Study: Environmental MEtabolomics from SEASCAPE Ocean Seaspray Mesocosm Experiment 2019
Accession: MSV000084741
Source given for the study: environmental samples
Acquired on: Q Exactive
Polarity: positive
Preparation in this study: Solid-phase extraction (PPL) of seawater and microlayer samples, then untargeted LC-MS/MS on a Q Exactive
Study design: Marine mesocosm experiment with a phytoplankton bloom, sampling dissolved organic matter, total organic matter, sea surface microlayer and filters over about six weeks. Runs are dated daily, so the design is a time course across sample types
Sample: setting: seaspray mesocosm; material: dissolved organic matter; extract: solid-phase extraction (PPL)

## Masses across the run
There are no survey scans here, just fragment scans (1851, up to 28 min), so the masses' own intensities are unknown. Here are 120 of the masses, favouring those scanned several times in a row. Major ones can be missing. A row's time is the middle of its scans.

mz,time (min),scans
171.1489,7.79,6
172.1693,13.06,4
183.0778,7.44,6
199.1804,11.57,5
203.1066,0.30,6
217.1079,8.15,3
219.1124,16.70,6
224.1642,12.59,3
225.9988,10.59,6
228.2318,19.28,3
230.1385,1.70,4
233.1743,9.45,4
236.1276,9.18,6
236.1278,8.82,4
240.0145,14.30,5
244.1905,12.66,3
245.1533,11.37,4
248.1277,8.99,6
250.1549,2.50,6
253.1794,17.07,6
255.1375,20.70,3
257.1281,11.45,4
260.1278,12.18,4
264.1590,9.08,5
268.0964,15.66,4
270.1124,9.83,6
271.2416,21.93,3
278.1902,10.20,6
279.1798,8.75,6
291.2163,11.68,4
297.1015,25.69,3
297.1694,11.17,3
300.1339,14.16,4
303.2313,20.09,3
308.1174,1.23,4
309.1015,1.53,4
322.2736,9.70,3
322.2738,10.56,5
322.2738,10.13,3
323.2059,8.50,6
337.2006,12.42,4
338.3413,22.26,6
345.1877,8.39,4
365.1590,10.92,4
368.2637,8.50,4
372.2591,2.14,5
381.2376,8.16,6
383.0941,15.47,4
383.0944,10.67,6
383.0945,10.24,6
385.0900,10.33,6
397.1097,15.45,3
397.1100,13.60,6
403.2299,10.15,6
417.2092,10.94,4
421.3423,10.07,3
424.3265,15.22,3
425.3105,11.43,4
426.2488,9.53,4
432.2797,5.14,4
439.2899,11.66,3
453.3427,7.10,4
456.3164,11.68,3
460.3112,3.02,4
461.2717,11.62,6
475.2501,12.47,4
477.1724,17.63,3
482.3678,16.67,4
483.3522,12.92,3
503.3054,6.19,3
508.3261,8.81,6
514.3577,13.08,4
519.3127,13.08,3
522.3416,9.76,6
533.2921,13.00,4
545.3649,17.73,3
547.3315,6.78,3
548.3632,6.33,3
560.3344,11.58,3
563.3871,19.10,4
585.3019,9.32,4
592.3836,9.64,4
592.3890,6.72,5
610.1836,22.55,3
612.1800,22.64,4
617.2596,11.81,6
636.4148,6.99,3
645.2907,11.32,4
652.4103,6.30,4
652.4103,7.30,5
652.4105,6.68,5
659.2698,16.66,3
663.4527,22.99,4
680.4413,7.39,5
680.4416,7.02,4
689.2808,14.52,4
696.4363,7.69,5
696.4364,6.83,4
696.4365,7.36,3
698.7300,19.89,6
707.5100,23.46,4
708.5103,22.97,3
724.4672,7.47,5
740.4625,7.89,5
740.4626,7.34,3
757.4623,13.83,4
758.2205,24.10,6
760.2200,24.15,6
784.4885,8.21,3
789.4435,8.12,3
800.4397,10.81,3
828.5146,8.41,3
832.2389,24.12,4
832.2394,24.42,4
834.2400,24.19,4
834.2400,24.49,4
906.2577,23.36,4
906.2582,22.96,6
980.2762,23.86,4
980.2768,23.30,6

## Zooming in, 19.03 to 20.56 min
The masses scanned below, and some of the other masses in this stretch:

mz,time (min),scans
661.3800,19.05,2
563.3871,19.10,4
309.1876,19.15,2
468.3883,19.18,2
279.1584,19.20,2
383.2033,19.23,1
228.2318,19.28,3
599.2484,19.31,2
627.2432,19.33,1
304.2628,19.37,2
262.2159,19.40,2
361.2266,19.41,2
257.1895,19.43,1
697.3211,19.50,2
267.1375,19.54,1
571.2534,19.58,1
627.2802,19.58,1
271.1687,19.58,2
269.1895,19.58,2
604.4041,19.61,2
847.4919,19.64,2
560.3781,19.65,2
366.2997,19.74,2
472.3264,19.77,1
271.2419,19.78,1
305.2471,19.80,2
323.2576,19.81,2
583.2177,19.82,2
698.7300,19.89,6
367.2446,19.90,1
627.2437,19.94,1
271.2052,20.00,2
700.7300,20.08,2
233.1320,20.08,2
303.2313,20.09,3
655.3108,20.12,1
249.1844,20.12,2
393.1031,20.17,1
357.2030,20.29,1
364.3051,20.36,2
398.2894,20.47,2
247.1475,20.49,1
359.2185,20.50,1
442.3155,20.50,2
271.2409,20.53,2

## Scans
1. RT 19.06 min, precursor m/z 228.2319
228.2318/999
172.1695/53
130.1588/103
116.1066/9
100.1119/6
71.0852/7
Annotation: Likely formula C14H29NO ([M+H]+, ion C14H30NO+). Likely class: Fatty Acyls.
Peak assignments: 71.0852 = C5H11+ | 100.1119 = C6H14N+ | 116.1066 = C6H14NO+ | 130.1588 = C8H20N+ loss of C6H10O | 172.1695 = C10H22NO+ loss of C4H8 | 228.2318 = precursor

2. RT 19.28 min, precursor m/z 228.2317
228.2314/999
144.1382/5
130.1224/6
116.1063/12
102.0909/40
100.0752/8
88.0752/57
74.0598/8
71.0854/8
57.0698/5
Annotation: [M+H]+ of C14H29NO: Tetradecanamide, CCCCCCCCCCCCCC(N)=O, or an isomer much like it.
Peak assignments: 57.0698 = C4H9+ | 71.0854 = C5H11+ | 74.0598 = C3H8NO+ | 88.0752 = C4H10NO+ | 100.0752 = C5H10NO+ | 102.0909 = C5H12NO+ | 116.1063 = C6H14NO+ | 130.1224 = C7H16NO+ loss of C7H14 | 144.1382 = C8H18NO+ loss of C6H12 | 228.2314 = precursor

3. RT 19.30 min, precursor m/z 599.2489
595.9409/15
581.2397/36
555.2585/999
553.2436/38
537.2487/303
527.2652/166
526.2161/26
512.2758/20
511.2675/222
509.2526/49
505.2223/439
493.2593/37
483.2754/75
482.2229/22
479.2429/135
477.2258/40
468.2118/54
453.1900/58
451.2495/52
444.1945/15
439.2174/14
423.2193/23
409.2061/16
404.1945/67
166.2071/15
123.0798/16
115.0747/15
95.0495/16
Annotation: Likely formula C33H34N4O7 ([M+H]+, ion C33H35N4O7+). Likely class: Tetrapyrroles and derivatives.
Peak assignments: 468.2118 = C25H30N3O6+ | 477.2258 = C29H33O6+ | 483.2754 = C30H35N4O2+ | 509.2526 = C31H33N4O3+ loss of C2H2O4 | 527.2652 = C31H35N4O4+ loss of C2O3 | 537.2487 = C32H33N4O4+ loss of CH2O3 | 555.2585 = C32H35N4O5+ loss of CO2

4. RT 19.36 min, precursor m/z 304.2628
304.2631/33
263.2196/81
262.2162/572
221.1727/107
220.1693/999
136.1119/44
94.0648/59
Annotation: Likely formula C20H33NO ([M+H]+, ion C20H34NO+).
Chance of each structure for C20H33NO [M+H]+: CCCCCCCC(=O)Nc1c(C(C)C)cccc1C(C)C (in silico) (16%) | other (84%)
Peak assignments: 94.0648 = C6H8N+ | 136.1119 = C9H14N+ | 220.1693 = C14H22NO+ loss of C6H12 | 262.2162 = C17H28NO+ loss of C3H6 | 304.2631 = precursor

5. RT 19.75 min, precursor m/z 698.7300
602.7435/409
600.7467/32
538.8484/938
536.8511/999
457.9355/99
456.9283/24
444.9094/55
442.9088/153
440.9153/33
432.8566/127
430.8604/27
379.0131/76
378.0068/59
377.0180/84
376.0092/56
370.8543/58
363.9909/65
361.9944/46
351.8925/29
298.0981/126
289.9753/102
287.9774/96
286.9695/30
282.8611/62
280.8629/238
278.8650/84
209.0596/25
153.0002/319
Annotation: Reads as inorganic or metal-containing ion.

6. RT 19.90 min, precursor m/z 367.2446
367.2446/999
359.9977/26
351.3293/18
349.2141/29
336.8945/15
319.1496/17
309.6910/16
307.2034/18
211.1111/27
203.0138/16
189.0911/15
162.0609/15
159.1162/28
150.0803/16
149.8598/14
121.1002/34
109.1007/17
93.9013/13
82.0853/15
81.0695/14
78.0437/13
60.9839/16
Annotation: Best ion formula, uncertain: C19H36NaO5+. Another ion of the same compound would help confirm this.

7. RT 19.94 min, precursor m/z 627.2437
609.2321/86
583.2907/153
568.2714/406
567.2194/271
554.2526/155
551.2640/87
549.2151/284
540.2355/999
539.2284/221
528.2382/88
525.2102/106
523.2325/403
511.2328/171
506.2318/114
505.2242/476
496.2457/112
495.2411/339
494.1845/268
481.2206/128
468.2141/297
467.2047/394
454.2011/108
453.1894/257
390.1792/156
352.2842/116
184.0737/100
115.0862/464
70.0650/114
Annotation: Likely formula C34H34N4O8 ([M+H]+, ion C34H35N4O8+). A better scan would help confirm this.
Peak assignments: 70.0650 = C4H8N+ | 115.0862 = C5H11N2O+ | 390.1792 = C23H24N3O3+ | 453.1894 = C26H29O7+ | 454.2011 = C29H28NO4+ | 467.2047 = C27H31O7+ | 494.1845 = C33H24N3O2+ | 505.2242 = C33H31NO4+• | 506.2318 = C33H32NO4+ | 525.2102 = C27H31N3O8+• | 528.2382 = C32H34NO6+ loss of C2HN3O2 | 539.2284 = C31H31N4O5+ loss of C3H4O3 | 554.2526 = C32H34N4O5+• | 609.2321 = C34H33N4O7+ loss of H2O

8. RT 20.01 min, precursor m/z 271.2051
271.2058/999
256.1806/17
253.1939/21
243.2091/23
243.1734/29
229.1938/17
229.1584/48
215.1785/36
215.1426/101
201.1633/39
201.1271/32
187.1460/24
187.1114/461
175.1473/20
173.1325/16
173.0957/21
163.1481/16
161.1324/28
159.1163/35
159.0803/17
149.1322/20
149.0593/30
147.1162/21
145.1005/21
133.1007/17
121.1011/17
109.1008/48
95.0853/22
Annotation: Ion formula C19H27O+; adduct and structure open.
Peak assignments: 95.0853 = C7H11+ | 109.1008 = C8H13+ | 145.1005 = C11H13+ | 147.1162 = C11H15+ | 149.1322 = C11H17+ | 159.1163 = C12H15+ | 161.1324 = C12H17+ | 173.0957 = C12H13O+ loss of C7H14 | 175.1473 = C13H19+ loss of C6H8O | 187.1114 = C13H15O+ loss of C6H12 | 201.1271 = C14H17O+ loss of C5H10 | 201.1633 = C15H21+ loss of C4H6O | 215.1426 = C15H19O+ loss of C4H8 | 215.1785 = C16H23+ loss of C3H4O | 229.1584 = C16H21O+ loss of C3H6 | 243.1734 = C17H23O+ loss of C2H4 | 253.1939 = C19H25+ loss of H2O | 271.2058 = precursor

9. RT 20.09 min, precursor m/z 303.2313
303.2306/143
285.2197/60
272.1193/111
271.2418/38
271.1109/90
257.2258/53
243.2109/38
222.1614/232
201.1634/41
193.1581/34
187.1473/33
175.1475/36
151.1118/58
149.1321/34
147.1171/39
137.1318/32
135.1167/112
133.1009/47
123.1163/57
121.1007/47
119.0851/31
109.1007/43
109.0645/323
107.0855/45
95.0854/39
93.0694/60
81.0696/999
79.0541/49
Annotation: Ion formula C20H31O2+; adduct and structure open.
Peak assignments: 79.0541 = C6H7+ | 81.0696 = C6H9+ | 93.0694 = C7H9+ | 107.0855 = C8H11+ | 109.0645 = C7H9O+ | 109.1007 = C8H13+ | 121.1007 = C9H13+ | 123.1163 = C9H15+ | 133.1009 = C10H13+ | 135.1167 = C10H15+ | 151.1118 = C10H15O+ | 201.1634 = C15H21+ | 222.1614 = C14H22O2+• | 257.2258 = C19H29+ loss of CH2O2 | 285.2197 = C20H29O+ loss of H2O | 303.2306 = precursor

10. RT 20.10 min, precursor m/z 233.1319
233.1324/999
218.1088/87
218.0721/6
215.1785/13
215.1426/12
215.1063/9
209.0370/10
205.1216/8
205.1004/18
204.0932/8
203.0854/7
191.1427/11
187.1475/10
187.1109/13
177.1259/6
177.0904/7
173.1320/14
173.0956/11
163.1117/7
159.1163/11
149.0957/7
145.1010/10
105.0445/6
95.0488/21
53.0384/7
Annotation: Best ion formula, uncertain: C18H17+.

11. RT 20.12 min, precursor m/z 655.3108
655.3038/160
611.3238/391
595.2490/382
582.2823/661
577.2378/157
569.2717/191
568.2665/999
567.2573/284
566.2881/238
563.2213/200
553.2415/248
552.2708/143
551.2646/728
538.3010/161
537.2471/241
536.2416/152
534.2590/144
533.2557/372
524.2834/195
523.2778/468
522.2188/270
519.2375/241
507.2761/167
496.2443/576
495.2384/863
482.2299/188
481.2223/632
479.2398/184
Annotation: Not annotated.

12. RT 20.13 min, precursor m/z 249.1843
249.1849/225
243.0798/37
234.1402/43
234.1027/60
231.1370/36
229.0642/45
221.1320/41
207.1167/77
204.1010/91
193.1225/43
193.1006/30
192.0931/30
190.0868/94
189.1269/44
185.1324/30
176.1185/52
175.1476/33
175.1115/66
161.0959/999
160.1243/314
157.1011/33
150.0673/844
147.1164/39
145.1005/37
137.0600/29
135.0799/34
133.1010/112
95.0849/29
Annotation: Likely formula C16H24O2 ([M+H]+, ion C16H25O2+).
Peak assignments: 133.1010 = C10H13+ | 150.0673 = C9H10O2+• | 160.1243 = C12H16+• | 161.0959 = C11H13O+ loss of C5H12O | 175.1115 = C12H15O+ loss of C4H10O | 189.1269 = C13H17O+ loss of C3H8O | 193.1225 = C12H17O2+ loss of C4H8 | 249.1849 = precursor

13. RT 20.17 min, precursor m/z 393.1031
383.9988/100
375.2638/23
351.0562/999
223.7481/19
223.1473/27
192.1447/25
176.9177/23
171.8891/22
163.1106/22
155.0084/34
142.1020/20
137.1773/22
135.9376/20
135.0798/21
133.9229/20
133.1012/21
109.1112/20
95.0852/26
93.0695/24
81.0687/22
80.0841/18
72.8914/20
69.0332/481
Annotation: Losses from the precursor: C3H6 to 351.0562. By mass alone: 69.0332 C4H5O+. Candidate ion formulas, none certain: C16H17N4O8+, score 0.13.

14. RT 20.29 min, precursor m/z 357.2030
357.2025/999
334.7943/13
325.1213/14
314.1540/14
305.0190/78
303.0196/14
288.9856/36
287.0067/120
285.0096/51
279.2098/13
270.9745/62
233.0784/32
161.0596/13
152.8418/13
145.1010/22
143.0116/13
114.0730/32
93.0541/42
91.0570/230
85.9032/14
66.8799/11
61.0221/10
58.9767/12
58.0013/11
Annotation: Best ion formula, uncertain: C20H30NaO4+. A better scan would help confirm this.

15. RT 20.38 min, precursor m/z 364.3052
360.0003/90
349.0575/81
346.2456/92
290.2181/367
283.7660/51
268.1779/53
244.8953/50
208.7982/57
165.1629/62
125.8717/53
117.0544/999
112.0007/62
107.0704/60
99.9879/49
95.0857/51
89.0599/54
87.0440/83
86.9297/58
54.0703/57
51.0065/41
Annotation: Best ion formula, uncertain: C19H42NO5+. A better scan would help confirm this.
Peak assignments: 87.0440 = C4H7O2+ | 95.0857 = C7H11+ | 107.0704 = C4H11O3+ | 117.0544 = C5H9O3+ | 165.1629 = C12H21+

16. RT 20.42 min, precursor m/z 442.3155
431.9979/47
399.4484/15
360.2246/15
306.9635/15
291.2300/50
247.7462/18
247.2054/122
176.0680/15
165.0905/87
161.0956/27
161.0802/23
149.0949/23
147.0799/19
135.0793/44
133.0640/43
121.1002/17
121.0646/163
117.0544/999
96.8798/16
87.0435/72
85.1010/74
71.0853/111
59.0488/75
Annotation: [M+NH4]+ of C24H40O6; a weak lead is CCCCCCCCCc1ccc(OCCOCCOCCOCC(=O)OC)cc1 or something close to it. Likely class: Phenol ethers.
Chance of each structure for C24H40O6 [M+NH4]+: CCCCCCCCCc1ccc(OCCOCCOCCOCC(=O)OC)cc1 (43%) | CCCCCCC(C)(C)c1ccc(OCCOCCOCCOCC(=O)OC)cc1 (in silico) (4%) | other (53%)
Peak assignments: 59.0488 = C3H7O+ | 71.0853 = C5H11+ | 85.1010 = C6H13+ | 87.0435 = C4H7O2+ | 117.0544 = C5H9O3+ | 121.0646 = C8H9O+ | 133.0640 = C9H9O+ | 135.0793 = C9H11O+ | 165.0905 = C10H13O2+ | 247.2054 = C17H27O+

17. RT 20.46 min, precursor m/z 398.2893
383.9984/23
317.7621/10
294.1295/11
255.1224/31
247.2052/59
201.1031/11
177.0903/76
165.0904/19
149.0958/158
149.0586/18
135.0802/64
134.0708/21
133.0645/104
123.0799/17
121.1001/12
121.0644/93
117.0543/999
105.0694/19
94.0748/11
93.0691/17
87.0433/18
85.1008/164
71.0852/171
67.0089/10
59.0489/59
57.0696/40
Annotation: Likely formula C22H36O5 ([M+NH4]+, ion C22H40NO5+).
Peak assignments: 57.0696 = C4H9+ | 59.0489 = C3H7O+ | 71.0852 = C5H11+ | 85.1008 = C6H13+ | 117.0543 = C5H9O3+ | 121.0644 = C8H9O+ | 133.0645 = C9H9O+ | 135.0802 = C9H11O+ | 149.0958 = C10H13O+ | 177.0903 = C11H13O2+ | 247.2052 = C17H27O+

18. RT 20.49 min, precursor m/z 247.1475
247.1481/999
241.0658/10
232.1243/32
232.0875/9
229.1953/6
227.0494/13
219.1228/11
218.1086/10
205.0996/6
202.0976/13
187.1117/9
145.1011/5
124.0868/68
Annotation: Best ion formula, uncertain: C19H19+. Possibly formed in the source.

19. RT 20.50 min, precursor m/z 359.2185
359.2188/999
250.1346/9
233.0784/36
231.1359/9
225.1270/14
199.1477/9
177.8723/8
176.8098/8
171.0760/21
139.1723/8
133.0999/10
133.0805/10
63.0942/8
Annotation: Best ion formula, uncertain: C20H32NaO4+.

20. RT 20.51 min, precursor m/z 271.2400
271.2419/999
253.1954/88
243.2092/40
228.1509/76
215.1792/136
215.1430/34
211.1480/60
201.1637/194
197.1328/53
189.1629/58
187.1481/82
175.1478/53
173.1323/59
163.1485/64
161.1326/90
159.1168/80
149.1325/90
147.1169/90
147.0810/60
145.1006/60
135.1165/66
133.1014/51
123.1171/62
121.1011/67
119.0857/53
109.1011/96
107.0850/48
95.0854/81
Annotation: Losses from the precursor: C2H4 to 243.2092. By mass alone: 173.1323 C13H17+, 159.1168 C12H15+, 149.1325 C11H17+, 145.1006 C11H13+, 135.1165 C10H15+, 121.1011 C9H13+, 109.1011 C8H13+, 107.0850 C8H11+, 95.0854 C7H11+.

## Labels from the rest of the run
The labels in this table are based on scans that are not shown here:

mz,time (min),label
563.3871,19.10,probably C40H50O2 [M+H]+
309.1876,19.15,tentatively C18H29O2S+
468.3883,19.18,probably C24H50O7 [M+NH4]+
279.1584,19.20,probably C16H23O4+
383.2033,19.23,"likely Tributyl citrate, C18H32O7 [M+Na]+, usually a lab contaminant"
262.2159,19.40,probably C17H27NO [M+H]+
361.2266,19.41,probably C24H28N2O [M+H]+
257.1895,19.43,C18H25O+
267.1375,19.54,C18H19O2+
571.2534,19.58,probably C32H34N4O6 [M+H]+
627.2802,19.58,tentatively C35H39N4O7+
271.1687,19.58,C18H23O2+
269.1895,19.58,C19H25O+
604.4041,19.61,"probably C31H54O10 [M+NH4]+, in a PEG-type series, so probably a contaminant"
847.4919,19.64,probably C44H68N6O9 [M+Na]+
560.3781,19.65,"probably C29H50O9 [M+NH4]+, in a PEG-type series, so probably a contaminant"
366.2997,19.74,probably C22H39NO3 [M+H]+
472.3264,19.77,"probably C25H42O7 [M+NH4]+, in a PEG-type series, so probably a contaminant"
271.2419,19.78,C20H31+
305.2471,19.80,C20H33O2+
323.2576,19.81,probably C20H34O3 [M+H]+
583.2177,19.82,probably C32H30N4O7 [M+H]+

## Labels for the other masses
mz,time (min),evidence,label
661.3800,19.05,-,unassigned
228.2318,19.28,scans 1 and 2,"Tetradecanamide or an isomer, C14H29NO [M+H]+, usually a lab contaminant"
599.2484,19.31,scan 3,probably C33H34N4O7 [M+H]+
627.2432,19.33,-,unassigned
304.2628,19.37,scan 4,probably C20H33NO [M+H]+
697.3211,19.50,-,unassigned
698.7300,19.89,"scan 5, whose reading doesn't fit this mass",unassigned
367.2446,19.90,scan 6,tentatively C19H36NaO5+
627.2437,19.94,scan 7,probably C34H34N4O8 [M+H]+
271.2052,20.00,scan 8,C19H27O+
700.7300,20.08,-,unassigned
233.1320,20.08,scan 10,tentatively C18H17+
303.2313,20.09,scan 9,C20H31O2+
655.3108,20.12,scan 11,unassigned
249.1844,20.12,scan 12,probably C16H24O2 [M+H]+
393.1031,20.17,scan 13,unassigned
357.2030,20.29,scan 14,tentatively C20H30NaO4+
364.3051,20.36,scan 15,tentatively C19H42NO5+
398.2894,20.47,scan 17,probably C22H36O5 [M+NH4]+
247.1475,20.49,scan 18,tentatively C19H19+
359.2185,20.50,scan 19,tentatively C20H32NaO4+
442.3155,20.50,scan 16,"tentatively CCCCCCCCCc1ccc(OCCOCCOCCOCC(=O)OC)cc1 or an isomer, C24H40O6 [M+NH4]+, usually a lab contaminant"
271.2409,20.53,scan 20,unassigned